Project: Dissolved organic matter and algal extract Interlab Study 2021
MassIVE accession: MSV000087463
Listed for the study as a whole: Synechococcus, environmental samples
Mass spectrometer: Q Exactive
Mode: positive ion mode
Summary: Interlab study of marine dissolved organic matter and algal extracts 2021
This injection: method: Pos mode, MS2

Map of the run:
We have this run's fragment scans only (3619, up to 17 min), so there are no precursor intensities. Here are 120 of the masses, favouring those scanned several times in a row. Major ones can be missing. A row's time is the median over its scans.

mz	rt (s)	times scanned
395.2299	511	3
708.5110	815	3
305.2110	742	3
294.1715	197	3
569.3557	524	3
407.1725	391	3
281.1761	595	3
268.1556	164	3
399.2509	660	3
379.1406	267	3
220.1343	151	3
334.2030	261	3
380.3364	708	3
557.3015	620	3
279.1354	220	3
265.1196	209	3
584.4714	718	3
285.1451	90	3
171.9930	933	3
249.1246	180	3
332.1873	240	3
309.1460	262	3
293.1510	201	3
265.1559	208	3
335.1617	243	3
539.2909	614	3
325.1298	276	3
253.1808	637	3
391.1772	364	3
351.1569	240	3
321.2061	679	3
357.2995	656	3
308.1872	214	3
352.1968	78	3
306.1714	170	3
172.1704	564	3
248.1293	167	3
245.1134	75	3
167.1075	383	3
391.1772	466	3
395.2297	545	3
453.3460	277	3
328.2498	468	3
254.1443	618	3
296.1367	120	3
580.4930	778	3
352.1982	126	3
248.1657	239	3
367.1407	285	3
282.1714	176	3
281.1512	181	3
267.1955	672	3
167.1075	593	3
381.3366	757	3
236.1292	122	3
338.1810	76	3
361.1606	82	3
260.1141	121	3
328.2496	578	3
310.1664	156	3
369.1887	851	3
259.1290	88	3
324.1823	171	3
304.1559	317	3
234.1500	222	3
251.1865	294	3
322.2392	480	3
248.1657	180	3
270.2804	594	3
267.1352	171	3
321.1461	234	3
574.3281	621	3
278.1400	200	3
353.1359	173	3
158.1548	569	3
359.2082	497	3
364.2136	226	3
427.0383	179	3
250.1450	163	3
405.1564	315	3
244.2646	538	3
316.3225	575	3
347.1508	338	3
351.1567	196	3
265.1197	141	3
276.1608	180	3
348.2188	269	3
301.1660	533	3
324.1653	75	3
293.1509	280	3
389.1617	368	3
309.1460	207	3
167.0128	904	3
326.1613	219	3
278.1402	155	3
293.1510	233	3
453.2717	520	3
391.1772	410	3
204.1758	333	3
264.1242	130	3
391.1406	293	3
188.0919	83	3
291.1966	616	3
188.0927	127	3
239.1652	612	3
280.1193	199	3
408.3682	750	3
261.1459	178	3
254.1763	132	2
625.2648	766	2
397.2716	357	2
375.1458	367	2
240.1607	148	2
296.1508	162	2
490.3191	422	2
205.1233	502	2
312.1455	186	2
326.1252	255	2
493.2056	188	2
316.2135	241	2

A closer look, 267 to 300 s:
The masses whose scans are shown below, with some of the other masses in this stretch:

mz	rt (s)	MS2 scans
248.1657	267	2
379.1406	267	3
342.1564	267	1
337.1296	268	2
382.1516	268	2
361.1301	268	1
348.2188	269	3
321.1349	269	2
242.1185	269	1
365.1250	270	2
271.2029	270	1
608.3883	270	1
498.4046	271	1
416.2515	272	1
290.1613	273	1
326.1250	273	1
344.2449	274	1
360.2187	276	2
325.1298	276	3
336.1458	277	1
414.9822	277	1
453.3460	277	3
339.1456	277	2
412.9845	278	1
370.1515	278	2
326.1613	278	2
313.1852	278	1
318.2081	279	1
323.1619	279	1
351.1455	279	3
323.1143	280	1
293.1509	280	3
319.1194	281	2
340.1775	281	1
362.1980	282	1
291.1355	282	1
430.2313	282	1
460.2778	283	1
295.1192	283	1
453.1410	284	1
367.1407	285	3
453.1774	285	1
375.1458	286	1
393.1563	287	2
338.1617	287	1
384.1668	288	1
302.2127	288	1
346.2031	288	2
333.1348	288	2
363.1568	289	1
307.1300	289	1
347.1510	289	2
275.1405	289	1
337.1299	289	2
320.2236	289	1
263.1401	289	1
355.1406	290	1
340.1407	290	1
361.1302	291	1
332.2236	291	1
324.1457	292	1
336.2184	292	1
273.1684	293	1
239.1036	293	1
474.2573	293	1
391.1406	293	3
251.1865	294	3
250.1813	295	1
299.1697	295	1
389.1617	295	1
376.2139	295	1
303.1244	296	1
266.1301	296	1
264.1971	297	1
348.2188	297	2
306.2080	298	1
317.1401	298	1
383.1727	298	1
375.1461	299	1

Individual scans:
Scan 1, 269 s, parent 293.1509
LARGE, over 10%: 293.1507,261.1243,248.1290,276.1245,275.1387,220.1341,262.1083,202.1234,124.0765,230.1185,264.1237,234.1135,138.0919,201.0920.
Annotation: C15H21N2O4+; most likely C15H20N2O4 as [M+H]+. No structure assigned. (p = 0.72).
Peak assignments:
- 124.0765 C7H10NO+
- 138.0919 C8H12NO+
- 201.0920 C13H13O2+ loss of C2H8N2O2
- 202.1234 C13H16NO+ loss of C2H5NO3
- 220.1341 C13H18NO2+ loss of C2H3NO2
- 230.1185 C14H16NO2+ loss of CH5NO2
- 234.1135 C13H16NO3+ loss of C2H5NO
- 248.1290 C14H18NO3+ loss of CH3NO
- 261.1243 C14H17N2O3+ loss of CH4O
- 262.1083 C14H16NO4+ loss of CH5N
- 264.1237 C14H18NO4+ loss of CH3N
- 276.1245 C15H18NO4+ loss of NH3
- 293.1507 C15H21N2O4+ (precursor)

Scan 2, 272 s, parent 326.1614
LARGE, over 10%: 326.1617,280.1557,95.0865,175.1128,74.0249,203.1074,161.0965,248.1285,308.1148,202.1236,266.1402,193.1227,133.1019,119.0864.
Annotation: C16H24NO6+; most likely C16H23NO6 as [M+H]+. No structure assigned. (p = 0.93). Likely class: Carboxylic acids and derivatives.
Structure candidates for C16H23NO6 [M+H]+, most likely first:
- COC(=O)C(C)C=CC=C(C)C1CNC(C(=O)O)C1CC(=O)O (in silico) (0.08)
- CC(=CC=CC(C)(C)C(=O)O)C1CNC(C(=O)O)C1CC(=O)O (0.04)
- COC(=O)C1NCC(C(C)=CC=CC(C)C(=O)O)C1CC(=O)O (in silico) (0.03)
- COC(=O)CC1C(C(C)=CC=CC(C)C(=O)O)CNC1C(=O)O (in silico) (0.03)
- something else (0.82)
Peak assignments:
- 74.0249 C2H4NO2+
- 95.0865 C7H11+
- 119.0864 C9H11+
- 161.0965 C11H13O+
- 175.1128 C12H15O+
- 193.1227 C12H17O2+
- 202.1236 C13H16NO+
- 203.1074 C13H15O2+
- 248.1285 C14H18NO3+ loss of C2H6O3
- 266.1402 C14H20NO4+ loss of C2H4O2
- 280.1557 C15H22NO4+ loss of CH2O2
- 326.1617 C16H24NO6+ (precursor)

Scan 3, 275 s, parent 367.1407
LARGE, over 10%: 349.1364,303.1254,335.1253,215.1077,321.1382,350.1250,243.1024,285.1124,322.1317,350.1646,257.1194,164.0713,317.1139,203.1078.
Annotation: Neutral losses: CH2O2 + H2O to 303.1254.

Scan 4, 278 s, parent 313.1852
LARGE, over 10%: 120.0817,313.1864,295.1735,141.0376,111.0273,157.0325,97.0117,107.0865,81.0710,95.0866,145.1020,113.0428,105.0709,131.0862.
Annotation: By mass alone: 107.0865 C8H11+, 105.0709 C8H9+, 95.0866 C7H11+, 81.0710 C6H9+.

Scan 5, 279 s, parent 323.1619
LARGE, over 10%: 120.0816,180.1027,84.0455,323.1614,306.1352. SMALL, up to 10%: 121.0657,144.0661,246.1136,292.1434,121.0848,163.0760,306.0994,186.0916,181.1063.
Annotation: Ion formula C16H23N2O5+; adduct and structure open. (p = 1.00). Likely class: Carboxylic acids and derivatives.
Peak assignments:
- 84.0455 C4H6NO+
- 120.0816 C8H10N+
- 121.0657 C8H9O+
- 144.0661 C6H10NO3+
- 163.0760 C10H11O2+
- 180.1027 C10H14NO2+
- 186.0916 C12H12NO+
- 246.1136 C14H16NO3+ loss of C2H7NO2
- 306.1352 C16H20NO5+ loss of NH3
- 323.1614 C16H23N2O5+ (precursor)

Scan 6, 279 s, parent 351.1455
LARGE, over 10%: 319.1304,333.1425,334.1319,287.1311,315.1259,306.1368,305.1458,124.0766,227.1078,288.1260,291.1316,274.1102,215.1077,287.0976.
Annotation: Neutral losses: 2 H2O to 315.1259. By mass alone: 124.0766 C7H10NO+.

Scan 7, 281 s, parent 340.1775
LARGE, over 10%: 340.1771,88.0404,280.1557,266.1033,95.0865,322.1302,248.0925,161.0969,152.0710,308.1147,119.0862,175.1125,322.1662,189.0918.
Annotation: C17H26NO6+; most likely C17H25NO6 as [M+H]+. No structure assigned. (p = 0.85).
Peak assignments:
- 88.0404 C3H6NO2+
- 95.0865 C7H11+
- 119.0862 C9H11+
- 152.0710 C8H10NO2+
- 161.0969 C11H13O+
- 175.1125 C12H15O+
- 189.0918 C12H13O2+
- 266.1033 C13H16NO5+ loss of C4H10O
- 280.1557 C15H22NO4+ loss of C2H4O2
- 322.1662 C17H24NO5+ loss of H2O
- 340.1771 C17H26NO6+ (precursor)

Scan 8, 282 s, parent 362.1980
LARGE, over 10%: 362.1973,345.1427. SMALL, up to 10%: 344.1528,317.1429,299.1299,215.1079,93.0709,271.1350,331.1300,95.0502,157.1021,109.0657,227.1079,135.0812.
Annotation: Best ion formula, uncertain: C20H28NO5+. (p = 0.87).
Peak assignments:
- 93.0709 C7H9+
- 95.0502 C6H7O+
- 109.0657 C7H9O+
- 157.1021 C12H13+
- 215.1079 C14H15O2+
- 227.1079 C15H15O2+
- 271.1350 C17H19O3+ loss of C3H9NO2
- 299.1299 C18H19O4+
- 362.1973 C20H28NO5+ (precursor)

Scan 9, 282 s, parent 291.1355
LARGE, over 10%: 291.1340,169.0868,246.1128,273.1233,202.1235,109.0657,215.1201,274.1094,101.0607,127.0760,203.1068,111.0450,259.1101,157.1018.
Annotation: Ion formula C15H19N2O4+; adduct and structure open. May be an in-source fragment. (p = 0.99).
Peak assignments:
- 101.0607 C5H9O2+
- 109.0657 C7H9O+
- 111.0450 C6H7O2+
- 127.0760 C7H11O2+
- 157.1018 C12H13+
- 169.0868 C9H13O3+
- 202.1235 C13H16NO+ loss of C2H3NO3
- 203.1068 C13H15O2+ loss of C2H4N2O2
- 215.1201 C13H15N2O+ loss of C2H4O3
- 246.1128 C14H16NO3+ loss of CH3NO
- 259.1101 C14H15N2O3+ loss of CH4O
- 274.1094 C15H16NO4+ loss of NH3
- 291.1340 C15H19N2O4+ (precursor)

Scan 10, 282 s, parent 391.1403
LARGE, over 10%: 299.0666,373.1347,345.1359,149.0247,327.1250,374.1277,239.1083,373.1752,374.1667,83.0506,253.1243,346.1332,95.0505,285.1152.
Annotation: Ion formula C20H23O8+; adduct and structure open. (p = 0.99).
Peak assignments:
- 83.0506 C5H7O+
- 95.0505 C6H7O+
- 149.0247 C8H5O3+
- 239.1083 C16H15O2+
- 253.1243 C17H17O2+
- 285.1152 C17H17O4+
- 327.1250 C19H19O5+ loss of CH2O2 + H2O
- 345.1359 C19H21O6+ loss of CH2O2

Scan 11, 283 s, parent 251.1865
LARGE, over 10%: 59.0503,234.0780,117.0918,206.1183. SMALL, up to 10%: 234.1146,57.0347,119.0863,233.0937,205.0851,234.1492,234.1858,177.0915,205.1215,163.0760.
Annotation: Tentatively Tetrapropylene glycol, CC(O)COC(C)COC(C)COC(C)CO (C12H26O5, [M+H]+). (p = 0.51). Likely class: Organooxygen compounds.
Structure candidates for C12H26O5 [M+H]+, most likely first:
- Tetrapropylene glycol, CC(O)COC(C)COC(C)COC(C)CO (0.51)
- CC(O)COC(C)COCC(C)OCC(C)O (0.07)
- something else (0.42)
Peak assignments:
- 57.0347 C3H5O+
- 59.0503 C3H7O+
- 117.0918 C6H13O2+
- 119.0863 C9H11+

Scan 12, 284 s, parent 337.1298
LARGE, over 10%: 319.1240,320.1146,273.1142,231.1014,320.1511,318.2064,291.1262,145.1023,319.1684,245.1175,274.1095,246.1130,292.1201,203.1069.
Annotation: Best ion formula, uncertain: C17H21O7+. (p = 0.81).
Peak assignments:
- 145.1023 C11H13+
- 203.1069 C13H15O2+
- 245.1175 C15H17O3+ loss of C2H4O4
- 273.1142 C16H17O4+ loss of CH2O2 + H2O

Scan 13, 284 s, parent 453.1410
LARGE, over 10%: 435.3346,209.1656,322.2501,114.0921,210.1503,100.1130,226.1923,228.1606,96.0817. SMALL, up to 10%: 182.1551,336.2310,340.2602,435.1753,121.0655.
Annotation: By mass alone: 114.0921 C6H12NO+, 100.1130 C6H14N+, 96.0817 C6H10N+.

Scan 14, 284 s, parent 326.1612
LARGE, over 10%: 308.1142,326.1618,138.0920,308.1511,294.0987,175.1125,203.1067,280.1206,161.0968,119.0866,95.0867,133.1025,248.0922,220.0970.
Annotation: Ion formula C16H24NO6+; adduct and structure open. (p = 0.96).
Peak assignments:
- 95.0867 C7H11+
- 119.0866 C9H11+
- 138.0920 C8H12NO+
- 161.0968 C11H13O+
- 175.1125 C12H15O+
- 220.0970 C12H14NO3+
- 248.0922 C13H14NO4+
- 280.1206 C14H18NO5+ loss of C2H6O
- 308.1511 C16H22NO5+ loss of H2O
- 326.1618 C16H24NO6+ (precursor)

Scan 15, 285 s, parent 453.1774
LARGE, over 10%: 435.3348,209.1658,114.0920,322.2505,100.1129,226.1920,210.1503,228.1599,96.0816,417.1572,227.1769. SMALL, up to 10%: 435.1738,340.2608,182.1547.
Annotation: Best ion formula, uncertain: C22H29O10+. This scan alone may not settle the call. Some main peaks are unassigned, so the spectrum may be mixed.

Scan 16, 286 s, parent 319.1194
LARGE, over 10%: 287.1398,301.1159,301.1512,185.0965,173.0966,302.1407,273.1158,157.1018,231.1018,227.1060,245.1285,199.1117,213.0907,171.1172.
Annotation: Best ion formula, uncertain: C17H19O6+. (p = 0.80).
Peak assignments:
- 157.1018 C12H13+
- 171.1172 C13H15+
- 173.0966 C12H13O+
- 185.0965 C13H13O+
- 231.1018 C14H15O3+ loss of C3H4O3

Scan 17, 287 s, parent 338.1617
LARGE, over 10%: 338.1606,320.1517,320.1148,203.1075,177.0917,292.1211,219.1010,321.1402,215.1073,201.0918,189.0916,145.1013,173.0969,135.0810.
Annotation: Ion formula C17H24NO6+; adduct and structure open. (p = 1.00).
Peak assignments:
- 145.1013 C11H13+
- 173.0969 C12H13O+
- 177.0917 C11H13O2+
- 189.0916 C12H13O2+
- 201.0918 C13H13O2+
- 203.1075 C13H15O2+
- 215.1073 C14H15O2+
- 292.1211 C15H18NO5+ loss of C2H6O
- 320.1517 C17H22NO5+ loss of H2O
- 338.1606 C17H24NO6+ (precursor)

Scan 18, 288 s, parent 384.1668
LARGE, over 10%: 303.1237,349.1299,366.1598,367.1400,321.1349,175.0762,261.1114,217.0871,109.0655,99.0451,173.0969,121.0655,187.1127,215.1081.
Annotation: Best ion formula, uncertain: C18H26NO8+. (p = 0.58).
Peak assignments:
- 99.0451 C5H7O2+
- 109.0655 C7H9O+
- 121.0655 C8H9O+
- 173.0969 C12H13O+
- 175.0762 C11H11O2+
- 187.1127 C13H15O+
- 215.1081 C14H15O2+
- 217.0871 C13H13O3+
- 303.1237 C17H19O5+
- 321.1349 C17H21O6+ loss of CH5NO2
- 349.1299 C18H21O7+ loss of H2O + NH3
- 367.1400 C18H23O8+ loss of NH3

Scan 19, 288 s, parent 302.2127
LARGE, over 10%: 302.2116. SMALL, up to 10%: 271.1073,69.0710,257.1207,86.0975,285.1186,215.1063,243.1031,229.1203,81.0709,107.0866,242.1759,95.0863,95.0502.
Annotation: Best ion formula, uncertain: C19H28NO2+. This ion alone may not settle the call. (p = 0.74).
Peak assignments:
- 69.0710 C5H9+
- 81.0709 C6H9+
- 86.0975 C5H12N+
- 95.0502 C6H7O+
- 95.0863 C7H11+
- 107.0866 C8H11+
- 302.2116 C19H28NO2+ (precursor)

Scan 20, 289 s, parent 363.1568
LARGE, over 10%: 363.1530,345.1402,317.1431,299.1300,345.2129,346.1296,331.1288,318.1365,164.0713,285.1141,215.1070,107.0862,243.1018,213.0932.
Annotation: Likely calcium adduct ion: CaC18H29NO2S+. (p = 0.64)

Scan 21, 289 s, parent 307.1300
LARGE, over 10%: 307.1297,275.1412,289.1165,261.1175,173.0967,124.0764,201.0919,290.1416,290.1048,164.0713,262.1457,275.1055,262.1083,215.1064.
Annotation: Best ion formula, uncertain: C15H19N2O5+. (p = 0.54).
Peak assignments:
- 124.0764 C7H10NO+
- 164.0713 C9H10NO2+
- 173.0967 C12H13O+
- 201.0919 C13H13O2+
- 262.1083 C14H16NO4+ loss of CH3NO
- 275.1055 C14H15N2O4+ loss of CH4O
- 290.1048 C15H16NO5+ loss of NH3
- 307.1297 C15H19N2O5+ (precursor)

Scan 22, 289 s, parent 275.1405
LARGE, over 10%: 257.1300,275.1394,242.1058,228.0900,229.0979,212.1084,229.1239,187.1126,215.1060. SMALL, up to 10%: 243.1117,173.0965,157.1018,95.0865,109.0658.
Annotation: Ion formula C15H19N2O3+; adduct and structure open. (p = 1.00).
Peak assignments:
- 95.0865 C7H11+
- 109.0658 C7H9O+
- 157.1018 C12H13+
- 173.0965 C12H13O+
- 187.1126 C13H15O+ loss of C2H4N2O2
- 212.1084 C14H14NO+ loss of CH5NO2
- 228.0900 C13H12N2O2+•
- 229.0979 C13H13N2O2+ loss of C2H6O
- 242.1058 C14H14N2O2+•
- 257.1300 C15H17N2O2+ loss of H2O
- 275.1394 C15H19N2O3+ (precursor)

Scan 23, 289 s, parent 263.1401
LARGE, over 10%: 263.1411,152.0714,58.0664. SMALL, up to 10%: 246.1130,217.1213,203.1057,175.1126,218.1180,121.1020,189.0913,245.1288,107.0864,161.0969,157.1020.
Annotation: Best ion formula, uncertain: C14H19N2O3+. (p = 0.89).
Peak assignments:
- 58.0664 C3H8N+
- 107.0864 C8H11+
- 152.0714 C8H10NO2+
- 157.1020 C12H13+
- 161.0969 C11H13O+
- 175.1126 C12H15O+ loss of C2H4N2O2
- 189.0913 C12H13O2+ loss of C2H6N2O
- 218.1180 C13H16NO2+ loss of CH3NO
- 245.1288 C14H17N2O2+ loss of H2O
- 246.1130 C14H16NO3+ loss of NH3
- 263.1411 C14H19N2O3+ (precursor)

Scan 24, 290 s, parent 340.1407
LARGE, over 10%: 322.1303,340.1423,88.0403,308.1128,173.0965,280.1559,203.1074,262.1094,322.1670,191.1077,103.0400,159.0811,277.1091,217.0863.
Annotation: Ion formula C16H22NO7+; adduct and structure open. (p = 0.96).
Peak assignments:
- 88.0403 C3H6NO2+
- 103.0400 C4H7O3+
- 159.0811 C11H11O+
- 173.0965 C12H13O+
- 191.1077 C12H15O2+
- 203.1074 C13H15O2+
- 217.0863 C13H13O3+
- 262.1094 C14H16NO4+ loss of C2H6O3
- 277.1091 C15H17O5+ loss of CH5NO2
- 322.1303 C16H20NO6+ loss of H2O
- 340.1423 C16H22NO7+ (precursor)

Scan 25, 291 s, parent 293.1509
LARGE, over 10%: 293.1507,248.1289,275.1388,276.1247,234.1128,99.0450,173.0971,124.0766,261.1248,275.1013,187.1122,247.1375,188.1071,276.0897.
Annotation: Best ion formula, uncertain: C15H21N2O4+. (p = 0.81).
Peak assignments:
- 99.0450 C5H7O2+
- 124.0766 C7H10NO+
- 173.0971 C12H13O+
- 187.1122 C13H15O+
- 234.1128 C13H16NO3+ loss of C2H5NO
- 248.1289 C14H18NO3+ loss of CH3NO
- 261.1248 C14H17N2O3+ loss of CH4O
- 276.1247 C15H18NO4+ loss of NH3
- 293.1507 C15H21N2O4+ (precursor)

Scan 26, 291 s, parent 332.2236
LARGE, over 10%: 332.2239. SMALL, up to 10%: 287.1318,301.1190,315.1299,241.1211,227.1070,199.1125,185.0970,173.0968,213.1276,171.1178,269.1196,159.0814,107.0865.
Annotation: Best ion formula, uncertain: C20H30NO3+. (p = 0.84).
Peak assignments:
- 107.0865 C8H11+
- 159.0814 C11H11O+
- 171.1178 C13H15+
- 173.0968 C12H13O+
- 185.0970 C13H13O+
- 199.1125 C14H15O+
- 213.1276 C15H17O+
- 332.2239 C20H30NO3+ (precursor)

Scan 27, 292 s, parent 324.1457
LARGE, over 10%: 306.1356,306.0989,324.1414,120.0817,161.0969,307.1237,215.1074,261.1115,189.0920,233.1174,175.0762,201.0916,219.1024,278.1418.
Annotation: Ion formula C16H22NO6+; adduct and structure open. (p = 1.00).
Peak assignments:
- 161.0969 C11H13O+
- 175.0762 C11H11O2+
- 189.0920 C12H13O2+
- 201.0916 C13H13O2+
- 215.1074 C14H15O2+
- 219.1024 C13H15O3+
- 278.1418 C15H20NO4+ loss of CH2O2
- 306.1356 C16H20NO5+ loss of H2O

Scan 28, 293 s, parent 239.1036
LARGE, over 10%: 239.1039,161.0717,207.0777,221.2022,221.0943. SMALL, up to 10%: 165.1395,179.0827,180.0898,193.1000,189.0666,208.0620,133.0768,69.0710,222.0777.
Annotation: C11H15N2O4+; most likely C11H14N2O4 as [M+H]+. No structure assigned. (p = 0.93).
Structure candidates for C11H14N2O4 [M+H]+, most likely first:
- 3-[5-(3-methoxy-3-oxopropyl)pyrazin-2-yl]propanoic acid, COC(=O)CCc1cnc(CCC(=O)O)cn1 (0.17)
- something else (0.83)
Peak assignments:
- 69.0710 C5H9+
- 133.0768 C8H9N2+
- 161.0717 C9H9N2O+ loss of C2H6O3
- 179.0827 C9H11N2O2+ loss of C2H4O2
- 180.0898 C9H12N2O2+•
- 189.0666 C10H9N2O2+
- 207.0777 C10H11N2O3+ loss of CH4O
- 208.0620 C10H10NO4+ loss of CH5N
- 221.0943 C11H13N2O3+ loss of H2O
- 222.0777 C11H12NO4+ loss of NH3
- 239.1039 C11H15N2O4+ (precursor)

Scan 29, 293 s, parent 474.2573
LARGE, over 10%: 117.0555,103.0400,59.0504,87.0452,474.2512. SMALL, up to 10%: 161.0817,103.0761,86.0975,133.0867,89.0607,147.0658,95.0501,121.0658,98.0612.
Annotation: Tentatively COC(=O)COCCOCCOCCOCCOCCOCCOCCOCC(=O)O (C19H36O12, [M+NH4]+). This scan alone may not settle the call. (p = 0.50).
Structure candidates for C19H36O12 [M+NH4]+, most likely first:
- COC(=O)COCCOCCOCCOCCOCCOCCOCCOCC(=O)O (0.50)
- something else (0.50)
Peak assignments:
- 59.0504 C3H7O+
- 87.0452 C4H7O2+
- 89.0607 C4H9O2+
- 95.0501 C6H7O+
- 103.0400 C4H7O3+
- 103.0761 C5H11O2+
- 117.0555 C5H9O3+
- 147.0658 C6H11O4+
- 161.0817 C7H13O4+

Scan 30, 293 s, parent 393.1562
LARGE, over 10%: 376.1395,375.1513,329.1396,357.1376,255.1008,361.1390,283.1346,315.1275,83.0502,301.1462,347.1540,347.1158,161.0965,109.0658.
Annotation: Neutral losses: C2H6O to 347.1158, CH2O2 + H2O to 329.1396. By mass alone: 109.0658 C7H9O+, 83.0502 C5H7O+.

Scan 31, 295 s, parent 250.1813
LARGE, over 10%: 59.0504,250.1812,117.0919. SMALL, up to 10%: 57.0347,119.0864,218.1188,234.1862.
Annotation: Ion formula C15H24NO2+; adduct and structure open. (p = 0.99).
Peak assignments:
- 57.0347 C3H5O+
- 59.0504 C3H7O+
- 117.0919 C6H13O2+
- 250.1812 C15H24NO2+ (precursor)

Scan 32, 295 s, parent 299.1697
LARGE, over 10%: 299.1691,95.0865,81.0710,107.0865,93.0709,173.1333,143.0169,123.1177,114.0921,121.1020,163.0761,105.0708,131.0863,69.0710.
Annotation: By mass alone: 123.1177 C9H15+, 114.0921 C6H12NO+, 107.0865 C8H11+, 105.0708 C8H9+, 95.0865 C7H11+, 93.0709 C7H9+, 81.0710 C6H9+, 69.0710 C5H9+.

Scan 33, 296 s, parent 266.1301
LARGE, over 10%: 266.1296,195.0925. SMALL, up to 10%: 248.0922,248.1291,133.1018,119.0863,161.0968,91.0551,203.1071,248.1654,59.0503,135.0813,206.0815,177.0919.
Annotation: Ranked ion formulas (unconfirmed): C16H16N3O+ 0.56. The first would be C16H15N3O as [M+H]+. Assuming C16H16N3O+: fragments: 195.0925 C13H11N2+, 161.0968 C11H13O+, 119.0863 C9H11+, 91.0551 C7H7+, 59.0503 C3H7O+.

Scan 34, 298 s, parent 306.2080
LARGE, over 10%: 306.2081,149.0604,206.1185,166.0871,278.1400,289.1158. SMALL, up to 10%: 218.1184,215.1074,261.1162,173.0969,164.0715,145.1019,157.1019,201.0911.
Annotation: Ion formula C18H28NO3+; adduct and structure open. (p = 0.98).
Peak assignments:
- 145.1019 C11H13+
- 149.0604 C9H9O2+
- 157.1019 C12H13+
- 164.0715 C9H10NO2+
- 166.0871 C9H12NO2+
- 173.0969 C12H13O+
- 206.1185 C12H16NO2+
- 218.1184 C13H16NO2+ loss of C5H12O
- 306.2081 C18H28NO3+ (precursor)

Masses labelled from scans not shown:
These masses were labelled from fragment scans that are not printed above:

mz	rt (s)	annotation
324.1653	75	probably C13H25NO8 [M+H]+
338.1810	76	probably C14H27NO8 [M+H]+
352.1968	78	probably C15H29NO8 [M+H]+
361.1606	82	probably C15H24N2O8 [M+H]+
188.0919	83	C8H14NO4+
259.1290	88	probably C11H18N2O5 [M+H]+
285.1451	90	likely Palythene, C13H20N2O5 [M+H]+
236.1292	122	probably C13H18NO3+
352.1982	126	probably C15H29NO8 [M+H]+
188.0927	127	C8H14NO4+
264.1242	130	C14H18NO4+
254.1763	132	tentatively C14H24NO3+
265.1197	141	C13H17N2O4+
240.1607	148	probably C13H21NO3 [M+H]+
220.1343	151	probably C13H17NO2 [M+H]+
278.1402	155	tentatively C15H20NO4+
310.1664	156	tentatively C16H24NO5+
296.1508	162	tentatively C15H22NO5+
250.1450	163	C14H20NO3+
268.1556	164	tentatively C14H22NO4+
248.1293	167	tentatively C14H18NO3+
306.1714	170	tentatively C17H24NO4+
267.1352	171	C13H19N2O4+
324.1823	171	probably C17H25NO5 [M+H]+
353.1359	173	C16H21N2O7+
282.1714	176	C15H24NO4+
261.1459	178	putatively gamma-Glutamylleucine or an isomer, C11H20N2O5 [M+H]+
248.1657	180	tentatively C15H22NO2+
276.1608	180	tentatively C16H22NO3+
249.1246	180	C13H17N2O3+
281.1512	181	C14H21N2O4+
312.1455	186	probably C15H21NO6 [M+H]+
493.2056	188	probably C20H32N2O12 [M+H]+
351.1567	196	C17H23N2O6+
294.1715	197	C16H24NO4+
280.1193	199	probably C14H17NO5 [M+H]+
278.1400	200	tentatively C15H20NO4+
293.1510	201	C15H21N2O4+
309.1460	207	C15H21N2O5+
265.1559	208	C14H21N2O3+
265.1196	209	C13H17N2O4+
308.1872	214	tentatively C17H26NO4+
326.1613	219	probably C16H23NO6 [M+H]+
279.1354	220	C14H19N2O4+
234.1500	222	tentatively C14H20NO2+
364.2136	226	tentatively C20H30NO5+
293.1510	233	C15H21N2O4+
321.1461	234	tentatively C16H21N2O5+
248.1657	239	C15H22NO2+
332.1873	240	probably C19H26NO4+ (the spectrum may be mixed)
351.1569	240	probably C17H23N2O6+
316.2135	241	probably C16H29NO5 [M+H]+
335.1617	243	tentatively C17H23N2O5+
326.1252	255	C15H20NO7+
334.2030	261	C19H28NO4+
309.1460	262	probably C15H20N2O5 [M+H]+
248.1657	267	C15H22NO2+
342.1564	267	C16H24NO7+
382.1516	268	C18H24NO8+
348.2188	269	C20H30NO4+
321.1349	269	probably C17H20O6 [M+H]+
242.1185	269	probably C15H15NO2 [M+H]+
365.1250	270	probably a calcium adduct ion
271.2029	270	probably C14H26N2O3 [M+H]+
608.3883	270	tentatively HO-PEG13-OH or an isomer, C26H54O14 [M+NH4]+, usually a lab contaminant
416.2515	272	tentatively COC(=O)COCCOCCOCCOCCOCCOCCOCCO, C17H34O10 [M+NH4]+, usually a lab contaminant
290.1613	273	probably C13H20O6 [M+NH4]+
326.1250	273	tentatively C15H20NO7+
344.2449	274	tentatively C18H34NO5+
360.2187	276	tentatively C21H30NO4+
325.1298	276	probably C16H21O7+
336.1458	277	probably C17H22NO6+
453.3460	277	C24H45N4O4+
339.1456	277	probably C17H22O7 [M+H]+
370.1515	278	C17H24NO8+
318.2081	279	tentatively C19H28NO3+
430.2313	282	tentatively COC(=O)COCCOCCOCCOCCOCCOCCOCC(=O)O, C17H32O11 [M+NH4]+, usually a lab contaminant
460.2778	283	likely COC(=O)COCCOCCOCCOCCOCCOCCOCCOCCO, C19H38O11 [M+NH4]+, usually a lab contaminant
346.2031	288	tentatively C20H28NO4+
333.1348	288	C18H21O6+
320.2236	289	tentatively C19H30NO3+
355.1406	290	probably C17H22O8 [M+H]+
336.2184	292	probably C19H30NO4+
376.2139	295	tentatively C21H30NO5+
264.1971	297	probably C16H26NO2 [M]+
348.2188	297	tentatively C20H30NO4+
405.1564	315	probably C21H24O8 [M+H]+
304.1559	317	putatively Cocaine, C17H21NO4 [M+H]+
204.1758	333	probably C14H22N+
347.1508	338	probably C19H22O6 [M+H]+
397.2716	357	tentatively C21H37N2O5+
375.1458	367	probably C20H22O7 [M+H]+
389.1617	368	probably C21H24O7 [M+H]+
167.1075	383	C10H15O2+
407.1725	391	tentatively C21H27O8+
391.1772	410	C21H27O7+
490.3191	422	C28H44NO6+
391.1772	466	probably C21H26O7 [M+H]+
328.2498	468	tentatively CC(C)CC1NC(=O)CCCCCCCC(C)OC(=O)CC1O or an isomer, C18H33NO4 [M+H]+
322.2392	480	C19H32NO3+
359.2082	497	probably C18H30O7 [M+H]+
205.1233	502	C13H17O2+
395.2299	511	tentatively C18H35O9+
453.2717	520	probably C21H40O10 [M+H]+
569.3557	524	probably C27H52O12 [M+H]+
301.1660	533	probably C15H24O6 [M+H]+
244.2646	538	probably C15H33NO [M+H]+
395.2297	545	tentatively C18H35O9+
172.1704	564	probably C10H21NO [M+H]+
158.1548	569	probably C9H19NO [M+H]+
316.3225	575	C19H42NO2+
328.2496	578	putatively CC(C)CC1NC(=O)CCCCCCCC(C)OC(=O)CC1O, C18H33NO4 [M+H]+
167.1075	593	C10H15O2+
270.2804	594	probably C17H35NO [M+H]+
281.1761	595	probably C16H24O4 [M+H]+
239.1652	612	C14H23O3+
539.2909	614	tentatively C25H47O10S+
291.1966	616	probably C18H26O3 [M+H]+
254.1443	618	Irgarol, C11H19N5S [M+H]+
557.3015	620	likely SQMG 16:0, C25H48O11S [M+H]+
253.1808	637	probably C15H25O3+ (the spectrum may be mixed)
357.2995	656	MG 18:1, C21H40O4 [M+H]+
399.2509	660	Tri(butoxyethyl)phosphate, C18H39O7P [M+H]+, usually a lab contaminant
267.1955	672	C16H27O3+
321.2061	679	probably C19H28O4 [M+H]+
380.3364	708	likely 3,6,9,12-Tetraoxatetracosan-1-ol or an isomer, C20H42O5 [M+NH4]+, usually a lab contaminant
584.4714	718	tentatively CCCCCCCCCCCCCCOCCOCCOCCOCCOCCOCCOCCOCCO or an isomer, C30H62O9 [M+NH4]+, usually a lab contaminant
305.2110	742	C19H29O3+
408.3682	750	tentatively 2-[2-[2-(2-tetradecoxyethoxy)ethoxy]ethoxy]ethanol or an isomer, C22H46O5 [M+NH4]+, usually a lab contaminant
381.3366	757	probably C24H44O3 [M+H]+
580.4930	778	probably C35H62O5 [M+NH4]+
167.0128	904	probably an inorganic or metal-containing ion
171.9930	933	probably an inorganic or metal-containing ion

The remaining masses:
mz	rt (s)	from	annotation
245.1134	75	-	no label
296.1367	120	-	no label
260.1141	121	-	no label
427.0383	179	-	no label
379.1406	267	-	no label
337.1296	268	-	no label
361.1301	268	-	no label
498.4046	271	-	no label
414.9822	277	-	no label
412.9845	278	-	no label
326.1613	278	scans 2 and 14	probably C16H23NO6 [M+H]+
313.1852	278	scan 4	no label
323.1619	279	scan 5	C16H23N2O5+
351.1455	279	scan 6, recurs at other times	no label (perhaps background, or a peak's tail)
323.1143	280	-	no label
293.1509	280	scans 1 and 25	probably C15H20N2O4 [M+H]+
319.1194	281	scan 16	tentatively C17H19O6+
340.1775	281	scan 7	probably C17H25NO6 [M+H]+
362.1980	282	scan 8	tentatively C20H28NO5+
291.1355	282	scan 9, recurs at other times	C15H19N2O4+ (perhaps background, or a peak's tail)
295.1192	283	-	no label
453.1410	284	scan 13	no label
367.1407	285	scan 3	no label
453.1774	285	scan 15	tentatively C22H29O10+ (the spectrum may be mixed)
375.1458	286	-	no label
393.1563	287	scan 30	no label
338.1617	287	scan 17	C17H24NO6+
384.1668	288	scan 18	tentatively C18H26NO8+
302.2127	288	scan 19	tentatively C19H28NO2+
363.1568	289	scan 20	probably a calcium adduct ion
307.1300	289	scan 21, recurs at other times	tentatively C15H19N2O5+ (perhaps background, or a peak's tail)
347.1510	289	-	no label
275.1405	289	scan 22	C15H19N2O3+
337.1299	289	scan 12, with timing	probably [M+H-H2O]+ of the molecule that gives 355.1406 (C17H22O8)
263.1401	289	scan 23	tentatively C14H19N2O3+
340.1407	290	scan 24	C16H22NO7+
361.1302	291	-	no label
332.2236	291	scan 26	tentatively C20H30NO3+
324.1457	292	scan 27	C16H22NO6+
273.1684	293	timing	probably [M+Na]+ of the molecule that gives 251.1865 (tentatively Tetrapropylene glycol), usually a lab contaminant
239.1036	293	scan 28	probably C11H14N2O4 [M+H]+
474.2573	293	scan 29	tentatively COC(=O)COCCOCCOCCOCCOCCOCCOCCOCC(=O)O, C19H36O12 [M+NH4]+, usually a lab contaminant
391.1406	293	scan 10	C20H23O8+
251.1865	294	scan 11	tentatively Tetrapropylene glycol, C12H26O5 [M+H]+, usually a lab contaminant
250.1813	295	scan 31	C15H24NO2+
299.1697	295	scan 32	no label
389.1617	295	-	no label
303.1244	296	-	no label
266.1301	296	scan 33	no label
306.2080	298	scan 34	C18H28NO3+
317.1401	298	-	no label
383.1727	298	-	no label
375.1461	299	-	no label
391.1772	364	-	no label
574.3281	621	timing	probably [M+NH4]+ of the molecule that gives 557.3015 (likely SQMG 16:0)
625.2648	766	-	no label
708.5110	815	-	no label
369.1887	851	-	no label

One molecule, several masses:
- At 290 s, 2 masses probably come from one molecule, C17H22O8: 355.1406 [M+H]+ and 337.1299 [M+H-H2O]+.
- At 294 s, 2 masses probably come from one molecule, tentatively Tetrapropylene glycol (C12H26O5), usually a lab contaminant: 251.1865 [M+H]+ and 273.1684 [M+Na]+.
- At 620 s, 2 masses probably come from one molecule, likely SQMG 16:0 (C25H48O11S): 557.3015 [M+H]+ and 574.3281 [M+NH4]+.